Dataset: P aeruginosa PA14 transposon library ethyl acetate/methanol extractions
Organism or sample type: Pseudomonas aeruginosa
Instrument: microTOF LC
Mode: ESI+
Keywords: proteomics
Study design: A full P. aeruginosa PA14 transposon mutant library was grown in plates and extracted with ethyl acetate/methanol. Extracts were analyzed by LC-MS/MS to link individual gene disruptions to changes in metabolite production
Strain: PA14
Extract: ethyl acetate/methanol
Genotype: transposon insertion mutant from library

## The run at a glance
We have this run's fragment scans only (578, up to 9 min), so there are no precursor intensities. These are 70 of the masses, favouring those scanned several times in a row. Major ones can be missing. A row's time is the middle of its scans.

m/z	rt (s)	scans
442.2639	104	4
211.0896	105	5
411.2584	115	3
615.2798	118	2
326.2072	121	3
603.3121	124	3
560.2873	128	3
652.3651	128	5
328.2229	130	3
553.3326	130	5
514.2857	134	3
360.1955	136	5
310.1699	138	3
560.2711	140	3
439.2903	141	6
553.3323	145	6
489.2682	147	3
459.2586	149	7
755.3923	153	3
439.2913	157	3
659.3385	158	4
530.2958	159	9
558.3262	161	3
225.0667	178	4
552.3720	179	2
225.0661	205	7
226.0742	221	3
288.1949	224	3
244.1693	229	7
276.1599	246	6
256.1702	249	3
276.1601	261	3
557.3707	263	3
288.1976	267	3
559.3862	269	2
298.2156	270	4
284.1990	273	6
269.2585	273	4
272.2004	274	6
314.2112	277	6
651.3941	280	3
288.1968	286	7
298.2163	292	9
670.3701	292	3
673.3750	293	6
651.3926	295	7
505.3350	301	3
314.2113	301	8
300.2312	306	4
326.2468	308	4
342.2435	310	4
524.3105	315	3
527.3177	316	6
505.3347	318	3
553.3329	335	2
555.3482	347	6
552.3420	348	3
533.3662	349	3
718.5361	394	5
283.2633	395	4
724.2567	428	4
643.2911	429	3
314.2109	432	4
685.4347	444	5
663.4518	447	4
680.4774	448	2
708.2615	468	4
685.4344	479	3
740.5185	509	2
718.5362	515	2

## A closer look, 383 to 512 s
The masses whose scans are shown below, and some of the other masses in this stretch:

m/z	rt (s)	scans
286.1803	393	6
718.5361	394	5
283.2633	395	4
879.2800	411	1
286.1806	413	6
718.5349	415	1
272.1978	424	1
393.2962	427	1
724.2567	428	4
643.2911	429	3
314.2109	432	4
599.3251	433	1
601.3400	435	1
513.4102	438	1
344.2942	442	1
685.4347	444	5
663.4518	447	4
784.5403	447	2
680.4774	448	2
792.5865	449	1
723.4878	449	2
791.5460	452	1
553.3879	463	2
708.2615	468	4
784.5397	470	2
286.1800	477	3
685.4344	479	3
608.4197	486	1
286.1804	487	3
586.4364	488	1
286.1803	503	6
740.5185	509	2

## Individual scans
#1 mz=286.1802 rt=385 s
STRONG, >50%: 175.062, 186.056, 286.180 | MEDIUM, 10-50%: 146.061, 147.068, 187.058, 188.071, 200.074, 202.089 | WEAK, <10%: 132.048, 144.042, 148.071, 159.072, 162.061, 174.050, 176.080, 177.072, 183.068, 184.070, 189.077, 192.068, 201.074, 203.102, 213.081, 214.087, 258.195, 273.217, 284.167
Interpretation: Likely formula C18H23NO2 ([M+H]+, ion C18H24NO2+). Estimated probability 0.93.
Peaks:
  286.180 C18H24NO2+ (precursor)
  214.087 C13H12NO2+ loss of C5H12
  188.071 C11H10NO2+ loss of C7H14
  186.056 C11H8NO2+
  146.061 C9H8NO+

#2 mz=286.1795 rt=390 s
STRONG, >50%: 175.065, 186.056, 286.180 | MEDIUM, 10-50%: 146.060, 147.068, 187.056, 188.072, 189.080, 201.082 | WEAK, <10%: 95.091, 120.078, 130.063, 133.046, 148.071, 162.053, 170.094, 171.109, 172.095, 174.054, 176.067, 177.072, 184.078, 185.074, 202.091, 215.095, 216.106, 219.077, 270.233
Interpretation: Likely formula C18H23NO2 ([M+H]+, ion C18H24NO2+). Estimated probability 0.94. Class: Quinolines and derivatives.
Peaks:
  286.180 C18H24NO2+ (precursor)
  188.072 C11H10NO2+ loss of C7H14
  186.056 C11H8NO2+
  174.054 C10H8NO2+
  146.060 C9H8NO+

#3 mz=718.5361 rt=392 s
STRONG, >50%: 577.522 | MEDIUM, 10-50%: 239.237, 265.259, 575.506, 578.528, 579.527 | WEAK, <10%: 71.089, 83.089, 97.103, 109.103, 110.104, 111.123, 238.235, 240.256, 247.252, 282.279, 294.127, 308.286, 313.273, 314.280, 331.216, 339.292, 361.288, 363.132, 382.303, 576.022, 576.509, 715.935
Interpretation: Ion formula C39H77NO8P+; adduct and structure open. Estimated probability 0.99.
Peaks:
  577.522 C37H69O4+
  575.506 C37H67O4+
  282.279 C18H36NO+
  239.237 C16H31O+

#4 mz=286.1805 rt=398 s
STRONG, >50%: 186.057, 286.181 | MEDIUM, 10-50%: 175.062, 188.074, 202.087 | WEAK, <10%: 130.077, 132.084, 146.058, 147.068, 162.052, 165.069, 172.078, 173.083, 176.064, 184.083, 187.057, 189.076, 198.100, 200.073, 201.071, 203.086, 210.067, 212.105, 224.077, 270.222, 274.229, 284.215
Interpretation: Likely formula C18H23NO2 ([M+H]+, ion C18H24NO2+). Estimated probability 0.94. Class: Quinolines and derivatives.
Peaks:
  286.181 C18H24NO2+ (precursor)
  202.087 C12H12NO2+ loss of C6H12
  200.073 C12H10NO2+ loss of C6H14
  186.057 C11H8NO2+

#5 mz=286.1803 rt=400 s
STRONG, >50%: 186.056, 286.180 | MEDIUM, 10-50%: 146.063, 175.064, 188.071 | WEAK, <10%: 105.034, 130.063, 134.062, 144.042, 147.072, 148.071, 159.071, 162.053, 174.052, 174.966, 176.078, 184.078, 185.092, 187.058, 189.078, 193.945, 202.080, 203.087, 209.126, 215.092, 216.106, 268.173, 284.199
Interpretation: Likely formula C18H23NO2 ([M+H]+, ion C18H24NO2+). Estimated probability 0.92.
Peaks:
  286.180 C18H24NO2+ (precursor)
  188.071 C11H10NO2+ loss of C7H14
  186.056 C11H8NO2+
  105.034 C7H5O+

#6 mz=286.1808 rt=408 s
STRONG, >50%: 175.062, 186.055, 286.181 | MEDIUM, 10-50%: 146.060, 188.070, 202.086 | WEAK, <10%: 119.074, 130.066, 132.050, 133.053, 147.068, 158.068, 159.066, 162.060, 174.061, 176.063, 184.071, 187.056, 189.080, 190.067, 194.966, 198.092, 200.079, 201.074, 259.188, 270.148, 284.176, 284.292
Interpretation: Likely formula C18H23NO2 ([M+H]+, ion C18H24NO2+). Estimated probability 0.94. Class: Quinolines and derivatives.
Peaks:
  202.086 C12H12NO2+ loss of C6H12
  188.070 C11H10NO2+ loss of C7H14
  186.055 C11H8NO2+
  146.060 C9H8NO+

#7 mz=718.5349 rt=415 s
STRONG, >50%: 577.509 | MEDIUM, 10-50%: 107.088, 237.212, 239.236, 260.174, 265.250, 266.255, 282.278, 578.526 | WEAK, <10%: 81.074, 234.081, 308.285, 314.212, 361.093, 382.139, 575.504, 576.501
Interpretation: Likely formula C39H76NO8P ([M+H]+, ion C39H77NO8P+). Estimated probability 0.98.
Peaks:
  578.526 C33H73NO4P+
  576.501 C36H66NO4+
  575.504 C37H67O4+
  282.278 C18H36NO+
  265.250 C18H33O+
  239.236 C16H31O+

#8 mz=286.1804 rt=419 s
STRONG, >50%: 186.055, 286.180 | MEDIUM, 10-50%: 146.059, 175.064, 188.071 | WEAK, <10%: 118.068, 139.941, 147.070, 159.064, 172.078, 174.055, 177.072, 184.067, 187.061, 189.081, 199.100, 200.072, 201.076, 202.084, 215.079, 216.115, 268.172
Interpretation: Likely formula C18H23NO2 ([M+H]+, ion C18H24NO2+). Estimated probability 0.94. Class: Quinolines and derivatives.
Peaks:
  286.180 C18H24NO2+ (precursor)
  202.084 C12H12NO2+ loss of C6H12
  200.072 C12H10NO2+ loss of C6H14
  188.071 C11H10NO2+ loss of C7H14
  186.055 C11H8NO2+
  174.055 C10H8NO2+
  146.059 C9H8NO+

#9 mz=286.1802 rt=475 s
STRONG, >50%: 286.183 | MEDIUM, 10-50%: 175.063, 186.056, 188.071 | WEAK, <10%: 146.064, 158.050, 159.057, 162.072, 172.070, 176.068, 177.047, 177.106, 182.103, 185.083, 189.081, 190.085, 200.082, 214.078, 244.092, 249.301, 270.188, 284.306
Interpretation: Likely formula C18H23NO2 ([M+H]+, ion C18H24NO2+). Estimated probability 0.92. Class: Quinolines and derivatives.
Chance of each structure for C18H23NO2 [M+H]+:
  1-hydroxy-2-(non-1-en-1-yl)quinolin-4-one, CCCCCCCC=Cc1cc(=O)c2ccccc2n1O: 25%
  CCCCCCCC=Cc1[nH]c2ccccc2c(=O)c1O (in silico): 11%
  none of these: 64%
Peaks:
  286.183 C18H24NO2+ (precursor)
  188.071 C11H10NO2+ loss of C7H14
  186.056 C11H8NO2+

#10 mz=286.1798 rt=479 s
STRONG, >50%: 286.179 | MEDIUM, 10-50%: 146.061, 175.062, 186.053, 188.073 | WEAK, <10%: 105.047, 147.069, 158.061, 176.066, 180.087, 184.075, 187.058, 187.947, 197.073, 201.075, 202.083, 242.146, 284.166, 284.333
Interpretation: Likely formula C18H23NO2 ([M+H]+, ion C18H24NO2+). Estimated probability 0.94.
Peaks:
  286.179 C18H24NO2+ (precursor)
  186.053 C11H8NO2+
  184.075 C12H10NO+
  158.061 C10H8NO+
  146.061 C9H8NO+

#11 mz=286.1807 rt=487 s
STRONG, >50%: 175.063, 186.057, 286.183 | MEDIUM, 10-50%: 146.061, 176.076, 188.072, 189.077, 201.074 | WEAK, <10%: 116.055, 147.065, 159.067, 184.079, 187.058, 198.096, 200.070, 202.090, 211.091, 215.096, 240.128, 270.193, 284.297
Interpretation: Likely formula C18H23NO2 ([M+H]+, ion C18H24NO2+). Estimated probability 0.93.
Peaks:
  286.183 C18H24NO2+ (precursor)
  200.070 C12H10NO2+ loss of C6H14
  188.072 C11H10NO2+ loss of C7H14
  146.061 C9H8NO+

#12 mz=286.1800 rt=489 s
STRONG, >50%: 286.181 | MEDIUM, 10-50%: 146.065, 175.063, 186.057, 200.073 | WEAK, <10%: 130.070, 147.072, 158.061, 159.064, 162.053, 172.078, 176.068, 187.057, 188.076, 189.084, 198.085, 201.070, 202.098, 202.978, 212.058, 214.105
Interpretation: Likely formula C18H23NO2 ([M+H]+, ion C18H24NO2+). Estimated probability 0.92.
Peaks:
  286.181 C18H24NO2+ (precursor)
  186.057 C11H8NO2+
  158.061 C10H8NO+

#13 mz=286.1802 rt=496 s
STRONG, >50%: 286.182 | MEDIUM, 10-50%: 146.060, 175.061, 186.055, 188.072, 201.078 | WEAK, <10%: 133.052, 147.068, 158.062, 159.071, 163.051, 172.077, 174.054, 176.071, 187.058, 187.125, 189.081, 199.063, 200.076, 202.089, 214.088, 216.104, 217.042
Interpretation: Likely formula C18H23NO2 ([M+H]+, ion C18H24NO2+). Estimated probability 0.94.
Peaks:
  286.182 C18H24NO2+ (precursor)
  216.104 C13H14NO2+ loss of C5H10
  214.088 C13H12NO2+ loss of C5H12
  188.072 C11H10NO2+ loss of C7H14
  186.055 C11H8NO2+
  176.071 C10H10NO2+
  174.054 C10H8NO2+
  172.077 C11H10NO+
  146.060 C9H8NO+

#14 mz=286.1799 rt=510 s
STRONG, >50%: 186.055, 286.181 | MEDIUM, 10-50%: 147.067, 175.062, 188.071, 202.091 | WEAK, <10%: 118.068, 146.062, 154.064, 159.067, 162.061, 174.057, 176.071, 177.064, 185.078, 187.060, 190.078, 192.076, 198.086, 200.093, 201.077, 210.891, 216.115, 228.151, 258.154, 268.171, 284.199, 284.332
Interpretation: Likely formula C18H23NO2 ([M+H]+, ion C18H24NO2+). Estimated probability 0.92.
Peaks:
  286.181 C18H24NO2+ (precursor)
  268.171 C18H22NO+ loss of H2O
  188.071 C11H10NO2+ loss of C7H14
  186.055 C11H8NO2+
  176.071 C10H10NO2+
  154.064 C11H8N+

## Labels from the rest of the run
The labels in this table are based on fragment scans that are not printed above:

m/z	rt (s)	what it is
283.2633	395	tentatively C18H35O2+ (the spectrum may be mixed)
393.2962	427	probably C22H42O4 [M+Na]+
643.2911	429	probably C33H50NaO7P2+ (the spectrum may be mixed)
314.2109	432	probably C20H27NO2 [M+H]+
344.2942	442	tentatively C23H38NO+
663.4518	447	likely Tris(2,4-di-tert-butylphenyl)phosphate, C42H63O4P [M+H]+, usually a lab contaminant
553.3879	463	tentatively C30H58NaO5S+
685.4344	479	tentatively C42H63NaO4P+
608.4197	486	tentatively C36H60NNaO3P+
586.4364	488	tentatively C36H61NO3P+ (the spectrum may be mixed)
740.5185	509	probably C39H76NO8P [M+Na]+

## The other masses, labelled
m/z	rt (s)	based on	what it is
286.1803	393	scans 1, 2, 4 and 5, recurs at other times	probably C18H23NO2 [M+H]+ (perhaps background, or a peak's tail)
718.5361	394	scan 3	C39H77NO8P+
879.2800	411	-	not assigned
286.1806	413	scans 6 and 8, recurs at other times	probably C18H23NO2 [M+H]+ (perhaps background, or a peak's tail)
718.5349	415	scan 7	probably C39H76NO8P [M+H]+
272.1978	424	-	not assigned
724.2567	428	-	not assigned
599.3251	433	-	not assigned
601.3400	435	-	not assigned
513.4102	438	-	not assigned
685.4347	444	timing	probably [M+Na]+ of the molecule that gives 663.4518 (likely Tris(2,4-di-tert-butylphenyl)phosphate), usually a lab contaminant
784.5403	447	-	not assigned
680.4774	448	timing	probably [M+NH4]+ of the molecule that gives 663.4518 (likely Tris(2,4-di-tert-butylphenyl)phosphate), usually a lab contaminant
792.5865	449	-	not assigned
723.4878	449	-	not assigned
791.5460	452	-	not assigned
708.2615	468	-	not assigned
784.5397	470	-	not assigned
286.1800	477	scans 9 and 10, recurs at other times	probably C18H23NO2 [M+H]+ (perhaps background, or a peak's tail)
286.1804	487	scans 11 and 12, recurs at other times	probably C18H23NO2 [M+H]+ (perhaps background, or a peak's tail)
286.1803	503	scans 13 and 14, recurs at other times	probably C18H23NO2 [M+H]+ (perhaps background, or a peak's tail)

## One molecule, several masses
- At 447 s, 3 masses probably come from one molecule, likely Tris(2,4-di-tert-butylphenyl)phosphate (C42H63O4P), usually a lab contaminant: 663.4518 [M+H]+, 685.4347 [M+Na]+ and 680.4774 [M+NH4]+.